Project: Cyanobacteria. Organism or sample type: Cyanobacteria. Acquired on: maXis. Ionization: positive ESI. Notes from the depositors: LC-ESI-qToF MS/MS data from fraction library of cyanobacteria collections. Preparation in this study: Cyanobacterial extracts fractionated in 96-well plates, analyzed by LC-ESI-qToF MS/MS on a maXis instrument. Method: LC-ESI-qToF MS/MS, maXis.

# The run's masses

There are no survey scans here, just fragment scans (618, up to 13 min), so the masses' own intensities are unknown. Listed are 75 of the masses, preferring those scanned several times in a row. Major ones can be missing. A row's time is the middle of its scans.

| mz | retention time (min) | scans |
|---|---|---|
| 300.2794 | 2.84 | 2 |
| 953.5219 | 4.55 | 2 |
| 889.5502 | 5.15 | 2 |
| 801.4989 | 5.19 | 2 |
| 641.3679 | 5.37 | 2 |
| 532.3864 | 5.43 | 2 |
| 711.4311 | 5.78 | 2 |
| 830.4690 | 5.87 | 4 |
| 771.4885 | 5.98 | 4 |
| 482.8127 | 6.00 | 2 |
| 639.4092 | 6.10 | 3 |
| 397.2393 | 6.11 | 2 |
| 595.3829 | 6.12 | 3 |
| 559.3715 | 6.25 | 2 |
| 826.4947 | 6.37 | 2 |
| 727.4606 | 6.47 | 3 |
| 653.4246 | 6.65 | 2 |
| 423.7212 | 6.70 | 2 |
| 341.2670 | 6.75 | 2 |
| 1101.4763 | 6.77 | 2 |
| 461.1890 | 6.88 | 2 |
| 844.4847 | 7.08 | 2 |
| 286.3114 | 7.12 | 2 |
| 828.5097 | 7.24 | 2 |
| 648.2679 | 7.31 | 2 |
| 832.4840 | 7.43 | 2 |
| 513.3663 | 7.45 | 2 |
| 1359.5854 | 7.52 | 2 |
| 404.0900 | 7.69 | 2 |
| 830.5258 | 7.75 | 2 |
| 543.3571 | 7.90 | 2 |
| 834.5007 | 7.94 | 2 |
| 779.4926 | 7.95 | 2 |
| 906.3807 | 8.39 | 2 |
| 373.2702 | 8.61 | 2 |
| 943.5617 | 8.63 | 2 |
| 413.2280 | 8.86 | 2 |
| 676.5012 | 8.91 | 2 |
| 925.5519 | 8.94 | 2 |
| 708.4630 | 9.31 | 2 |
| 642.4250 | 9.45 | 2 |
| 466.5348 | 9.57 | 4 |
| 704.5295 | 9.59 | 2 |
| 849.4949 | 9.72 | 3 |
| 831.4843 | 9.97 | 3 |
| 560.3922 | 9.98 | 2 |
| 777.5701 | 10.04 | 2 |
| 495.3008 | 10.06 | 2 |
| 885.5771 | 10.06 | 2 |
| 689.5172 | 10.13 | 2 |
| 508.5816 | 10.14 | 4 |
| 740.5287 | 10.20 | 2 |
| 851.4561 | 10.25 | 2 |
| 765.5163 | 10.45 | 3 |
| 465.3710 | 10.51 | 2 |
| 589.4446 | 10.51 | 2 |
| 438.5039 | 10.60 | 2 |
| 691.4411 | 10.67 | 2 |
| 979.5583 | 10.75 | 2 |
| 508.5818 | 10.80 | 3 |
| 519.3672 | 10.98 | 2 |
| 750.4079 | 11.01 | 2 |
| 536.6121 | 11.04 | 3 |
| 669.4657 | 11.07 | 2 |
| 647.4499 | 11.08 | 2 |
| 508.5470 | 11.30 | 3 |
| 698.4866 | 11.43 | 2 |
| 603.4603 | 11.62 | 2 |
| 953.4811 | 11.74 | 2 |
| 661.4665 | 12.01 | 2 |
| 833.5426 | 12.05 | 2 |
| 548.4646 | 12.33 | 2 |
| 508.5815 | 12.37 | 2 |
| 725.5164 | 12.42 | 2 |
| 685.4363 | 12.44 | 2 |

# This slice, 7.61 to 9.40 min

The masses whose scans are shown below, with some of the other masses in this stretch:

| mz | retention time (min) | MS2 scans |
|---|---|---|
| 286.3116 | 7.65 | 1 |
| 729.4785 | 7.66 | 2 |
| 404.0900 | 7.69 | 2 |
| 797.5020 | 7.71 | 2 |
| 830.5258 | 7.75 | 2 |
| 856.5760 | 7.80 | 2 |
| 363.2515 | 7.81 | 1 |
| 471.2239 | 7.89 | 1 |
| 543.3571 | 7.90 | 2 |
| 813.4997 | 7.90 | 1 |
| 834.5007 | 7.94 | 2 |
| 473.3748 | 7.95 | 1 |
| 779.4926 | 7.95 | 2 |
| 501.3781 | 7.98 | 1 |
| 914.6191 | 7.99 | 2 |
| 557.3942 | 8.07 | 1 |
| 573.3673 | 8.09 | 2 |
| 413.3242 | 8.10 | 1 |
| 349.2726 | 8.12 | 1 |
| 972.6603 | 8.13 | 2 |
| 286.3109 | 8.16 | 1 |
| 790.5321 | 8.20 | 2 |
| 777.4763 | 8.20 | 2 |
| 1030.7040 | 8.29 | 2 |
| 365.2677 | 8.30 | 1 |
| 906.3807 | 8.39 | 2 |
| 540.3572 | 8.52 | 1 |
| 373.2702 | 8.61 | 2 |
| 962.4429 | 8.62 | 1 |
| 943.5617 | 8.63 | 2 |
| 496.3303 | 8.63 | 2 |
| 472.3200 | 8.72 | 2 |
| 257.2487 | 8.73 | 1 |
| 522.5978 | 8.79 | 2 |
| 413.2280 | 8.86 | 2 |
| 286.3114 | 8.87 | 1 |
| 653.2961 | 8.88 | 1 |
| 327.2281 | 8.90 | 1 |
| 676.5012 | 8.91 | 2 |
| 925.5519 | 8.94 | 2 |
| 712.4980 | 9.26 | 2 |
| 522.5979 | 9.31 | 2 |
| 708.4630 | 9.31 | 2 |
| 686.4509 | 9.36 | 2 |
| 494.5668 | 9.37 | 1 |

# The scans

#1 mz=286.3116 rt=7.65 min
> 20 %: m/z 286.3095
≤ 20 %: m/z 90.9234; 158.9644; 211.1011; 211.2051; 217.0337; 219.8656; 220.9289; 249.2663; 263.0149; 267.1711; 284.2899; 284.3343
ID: Tentative composition C18H40NO+. This scan alone may not settle the call.

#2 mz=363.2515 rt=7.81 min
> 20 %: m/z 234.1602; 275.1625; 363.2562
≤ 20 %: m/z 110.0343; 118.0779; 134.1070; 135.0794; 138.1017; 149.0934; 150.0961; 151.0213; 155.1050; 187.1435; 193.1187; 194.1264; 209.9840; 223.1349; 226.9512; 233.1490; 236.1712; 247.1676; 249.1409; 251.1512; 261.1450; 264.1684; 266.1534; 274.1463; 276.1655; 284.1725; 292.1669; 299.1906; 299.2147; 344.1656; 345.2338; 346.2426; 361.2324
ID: Ion C20H36NaO4+, likely [M+Na]+ of C20H36O4; structure open. This scan alone may not settle the call.
Peaks:
  149.0934 = C8H14NaO+
  193.1187 = C10H18NaO2+
  223.1349 = C13H19O3+
  233.1490 = C13H22NaO2+
  247.1676 = C14H24NaO2+
  261.1450 = C14H22NaO3+
  275.1625 = C15H24NaO3+ (loss of C5H12O)

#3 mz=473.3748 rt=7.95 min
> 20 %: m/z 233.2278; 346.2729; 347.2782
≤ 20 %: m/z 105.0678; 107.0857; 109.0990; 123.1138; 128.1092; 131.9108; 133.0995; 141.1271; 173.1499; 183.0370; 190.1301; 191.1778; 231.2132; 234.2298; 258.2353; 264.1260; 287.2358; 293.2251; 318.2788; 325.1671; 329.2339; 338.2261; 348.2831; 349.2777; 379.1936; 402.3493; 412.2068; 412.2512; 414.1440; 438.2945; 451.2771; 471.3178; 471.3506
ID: Tentative composition C29H49N2O3+.
Peaks:
  107.0857 = C8H11+
  133.0995 = C10H13+
  191.1778 = C14H23+
  231.2132 = C17H27+
  233.2278 = C17H29+
  318.2788 = C21H36NO+
  346.2729 = C22H36NO2+

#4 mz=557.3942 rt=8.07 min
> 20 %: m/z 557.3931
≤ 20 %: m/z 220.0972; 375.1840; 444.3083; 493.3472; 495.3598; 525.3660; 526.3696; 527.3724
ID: Ion C31H54N2NaO5+, likely [M+Na]+ of C31H54N2O5; structure open.
Peaks:
  220.0972 = C12H14NO3+
  525.3660 = C30H50N2NaO4+ (loss of CH4O)
  557.3931 = C31H54N2NaO5+ (precursor)
Candidates for C31H54N2O5 [M+Na]+, with the chance of each:
  30% CCCCCCCCCC(C)=CC(CC=CCCC(=O)N(C)C(COC)C(=O)N1CCCC1C(C)=O)OC
  70% something else

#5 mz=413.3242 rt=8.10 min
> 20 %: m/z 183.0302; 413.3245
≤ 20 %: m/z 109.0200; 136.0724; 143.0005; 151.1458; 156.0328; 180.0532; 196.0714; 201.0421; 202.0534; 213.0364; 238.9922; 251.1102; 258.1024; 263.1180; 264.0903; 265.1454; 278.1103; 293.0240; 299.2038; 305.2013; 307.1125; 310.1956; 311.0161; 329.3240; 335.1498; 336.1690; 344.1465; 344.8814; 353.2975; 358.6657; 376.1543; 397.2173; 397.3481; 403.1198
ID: Tentative composition C22H46NaO5+. This ion alone may not settle the call.

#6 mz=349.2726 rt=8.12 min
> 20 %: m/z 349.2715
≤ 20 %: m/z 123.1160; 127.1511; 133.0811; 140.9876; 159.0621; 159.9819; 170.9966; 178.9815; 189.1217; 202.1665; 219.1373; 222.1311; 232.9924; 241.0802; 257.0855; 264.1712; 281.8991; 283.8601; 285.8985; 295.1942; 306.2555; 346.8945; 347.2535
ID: Tentative composition C22H37O3+. This scan alone may not settle the call.

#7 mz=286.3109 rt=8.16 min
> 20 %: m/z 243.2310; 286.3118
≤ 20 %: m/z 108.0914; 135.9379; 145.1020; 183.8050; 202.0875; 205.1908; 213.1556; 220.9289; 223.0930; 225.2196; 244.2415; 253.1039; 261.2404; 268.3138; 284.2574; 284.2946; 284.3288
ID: Tentative composition C18H40NO+. This scan alone may not settle the call.

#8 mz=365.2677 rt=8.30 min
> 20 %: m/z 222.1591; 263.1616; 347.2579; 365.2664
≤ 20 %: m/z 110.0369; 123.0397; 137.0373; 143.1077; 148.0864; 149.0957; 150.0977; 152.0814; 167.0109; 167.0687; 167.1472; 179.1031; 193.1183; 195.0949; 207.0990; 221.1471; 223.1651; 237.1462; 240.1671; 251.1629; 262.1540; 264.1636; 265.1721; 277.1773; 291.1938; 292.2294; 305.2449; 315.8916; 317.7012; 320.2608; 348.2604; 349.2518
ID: Tentative composition C20H38NaO4+.
Peaks:
  123.0397 = C5H8NaO2+
  143.1077 = C8H15O2+
  149.0957 = C10H13O+
  179.1031 = C9H16NaO2+
  193.1183 = C10H18NaO2+
  207.0990 = C10H16NaO3+
  237.1462 = C12H22NaO3+
  251.1629 = C13H24NaO3+
  263.1616 = C14H24NaO3+
  277.1773 = C15H26NaO3+ (loss of C5H12O)
  291.1938 = C16H28NaO3+ (loss of C4H10O)
  305.2449 = C18H34NaO2+ (loss of C2H4O2)
  347.2579 = C20H36NaO3+ (loss of H2O)
  365.2664 = C20H38NaO4+ (precursor)

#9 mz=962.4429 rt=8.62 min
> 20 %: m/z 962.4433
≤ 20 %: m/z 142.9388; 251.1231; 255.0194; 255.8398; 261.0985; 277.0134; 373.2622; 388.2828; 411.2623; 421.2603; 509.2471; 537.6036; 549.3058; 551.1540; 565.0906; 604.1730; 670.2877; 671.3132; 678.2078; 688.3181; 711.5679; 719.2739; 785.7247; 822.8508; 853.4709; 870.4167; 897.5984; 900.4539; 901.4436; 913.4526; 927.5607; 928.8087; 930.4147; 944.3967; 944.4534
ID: Tentative composition C45H73N5NaO10S3+. This ion alone may not settle the call.
Peaks:
  930.4147 = C44H69N5NaO9S3+ (loss of CH4O)
  962.4433 = C45H73N5NaO10S3+ (precursor)

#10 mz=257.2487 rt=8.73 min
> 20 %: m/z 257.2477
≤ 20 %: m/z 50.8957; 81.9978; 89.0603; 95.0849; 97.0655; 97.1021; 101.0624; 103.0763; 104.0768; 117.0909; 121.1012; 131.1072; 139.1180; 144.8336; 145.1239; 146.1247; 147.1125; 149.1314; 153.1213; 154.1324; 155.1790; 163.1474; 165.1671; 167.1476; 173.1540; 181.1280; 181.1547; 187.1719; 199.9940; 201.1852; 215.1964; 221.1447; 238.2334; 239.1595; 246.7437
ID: Tentative composition C16H33O2+.

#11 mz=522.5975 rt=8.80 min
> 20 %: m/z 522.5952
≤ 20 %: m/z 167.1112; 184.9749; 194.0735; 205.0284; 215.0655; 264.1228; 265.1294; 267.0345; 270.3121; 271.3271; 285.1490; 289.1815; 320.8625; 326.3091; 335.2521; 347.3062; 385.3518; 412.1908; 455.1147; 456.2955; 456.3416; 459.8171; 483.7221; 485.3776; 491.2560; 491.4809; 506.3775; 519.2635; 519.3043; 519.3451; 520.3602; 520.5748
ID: Tentative composition C36H76N+. This scan alone may not settle the call.

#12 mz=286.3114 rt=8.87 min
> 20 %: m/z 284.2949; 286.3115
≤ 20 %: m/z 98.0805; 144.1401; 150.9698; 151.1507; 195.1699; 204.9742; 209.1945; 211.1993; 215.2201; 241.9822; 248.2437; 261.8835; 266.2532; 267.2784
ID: Composition C18H40NO+; not identified further. This scan alone may not settle the call.

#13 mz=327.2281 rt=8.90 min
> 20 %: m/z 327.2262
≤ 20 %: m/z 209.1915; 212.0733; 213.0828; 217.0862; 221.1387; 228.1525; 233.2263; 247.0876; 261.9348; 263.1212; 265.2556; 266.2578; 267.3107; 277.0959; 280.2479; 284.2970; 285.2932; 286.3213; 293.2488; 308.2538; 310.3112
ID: Tentative composition C20H32NaO2+. This ion alone may not settle the call.

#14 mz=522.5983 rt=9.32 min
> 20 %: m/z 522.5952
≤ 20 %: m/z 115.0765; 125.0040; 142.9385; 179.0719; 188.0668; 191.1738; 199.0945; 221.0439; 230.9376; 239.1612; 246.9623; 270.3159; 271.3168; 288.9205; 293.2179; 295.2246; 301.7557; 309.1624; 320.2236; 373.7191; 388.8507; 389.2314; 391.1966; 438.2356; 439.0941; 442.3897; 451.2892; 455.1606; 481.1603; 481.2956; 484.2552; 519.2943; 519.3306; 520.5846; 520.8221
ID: Tentative composition C36H76N+.

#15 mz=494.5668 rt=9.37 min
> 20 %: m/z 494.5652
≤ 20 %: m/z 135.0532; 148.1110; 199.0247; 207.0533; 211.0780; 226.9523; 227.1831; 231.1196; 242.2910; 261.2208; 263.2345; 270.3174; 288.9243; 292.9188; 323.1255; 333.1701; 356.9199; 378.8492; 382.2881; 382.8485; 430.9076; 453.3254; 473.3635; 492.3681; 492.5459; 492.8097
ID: Tentative composition C34H72N+. This scan alone may not settle the call.

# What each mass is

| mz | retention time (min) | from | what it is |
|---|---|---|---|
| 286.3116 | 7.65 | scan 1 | tentatively C18H40NO+ |
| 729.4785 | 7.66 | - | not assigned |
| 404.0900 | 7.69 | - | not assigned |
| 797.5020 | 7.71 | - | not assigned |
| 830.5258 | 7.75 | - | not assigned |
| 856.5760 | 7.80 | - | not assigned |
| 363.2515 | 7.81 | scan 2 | probably C20H36O4 [M+Na]+ |
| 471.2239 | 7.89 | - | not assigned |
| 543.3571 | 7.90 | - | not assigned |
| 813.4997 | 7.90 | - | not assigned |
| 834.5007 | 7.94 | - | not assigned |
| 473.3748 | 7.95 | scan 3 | tentatively C29H49N2O3+ |
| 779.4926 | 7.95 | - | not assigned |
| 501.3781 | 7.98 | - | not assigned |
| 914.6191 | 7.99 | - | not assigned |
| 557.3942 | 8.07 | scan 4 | probably C31H54N2O5 [M+Na]+ |
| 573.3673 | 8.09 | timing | probably [M+K]+ of the molecule that gives 557.3942 (C31H54N2O5) |
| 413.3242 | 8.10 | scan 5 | tentatively C22H46NaO5+ |
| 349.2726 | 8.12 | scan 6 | tentatively C22H37O3+ |
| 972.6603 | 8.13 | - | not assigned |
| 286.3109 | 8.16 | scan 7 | tentatively C18H40NO+ |
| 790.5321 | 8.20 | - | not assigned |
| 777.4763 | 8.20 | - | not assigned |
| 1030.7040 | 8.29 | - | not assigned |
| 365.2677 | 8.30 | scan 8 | tentatively C20H38NaO4+ |
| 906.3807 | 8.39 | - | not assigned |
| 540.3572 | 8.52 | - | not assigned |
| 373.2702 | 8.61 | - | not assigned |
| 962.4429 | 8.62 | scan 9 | tentatively C45H73N5NaO10S3+ |
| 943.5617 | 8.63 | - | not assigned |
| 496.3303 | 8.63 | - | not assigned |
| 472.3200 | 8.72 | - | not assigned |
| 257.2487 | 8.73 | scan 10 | tentatively C16H33O2+ |
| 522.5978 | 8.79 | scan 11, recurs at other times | tentatively C36H76N+ (perhaps background, or a peak's tail) |
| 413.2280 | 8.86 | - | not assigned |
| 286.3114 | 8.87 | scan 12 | probably C18H40NO+ |
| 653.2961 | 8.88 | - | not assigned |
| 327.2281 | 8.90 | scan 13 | tentatively C20H32NaO2+ |
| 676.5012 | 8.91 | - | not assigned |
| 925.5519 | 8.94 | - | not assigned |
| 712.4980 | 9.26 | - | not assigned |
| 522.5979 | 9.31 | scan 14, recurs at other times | tentatively C36H76N+ (perhaps background, or a peak's tail) |
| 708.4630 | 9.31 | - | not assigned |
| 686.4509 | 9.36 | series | probably a PEG-type polymer or detergent, one of a series with steps of C2H4O |
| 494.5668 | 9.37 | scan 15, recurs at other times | tentatively C34H72N+ (perhaps background, or a peak's tail) |

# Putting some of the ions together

- At 8.07 min, 2 masses probably come from one molecule, C31H54N2O5: 557.3942 [M+Na]+ and 573.3673 [M+K]+.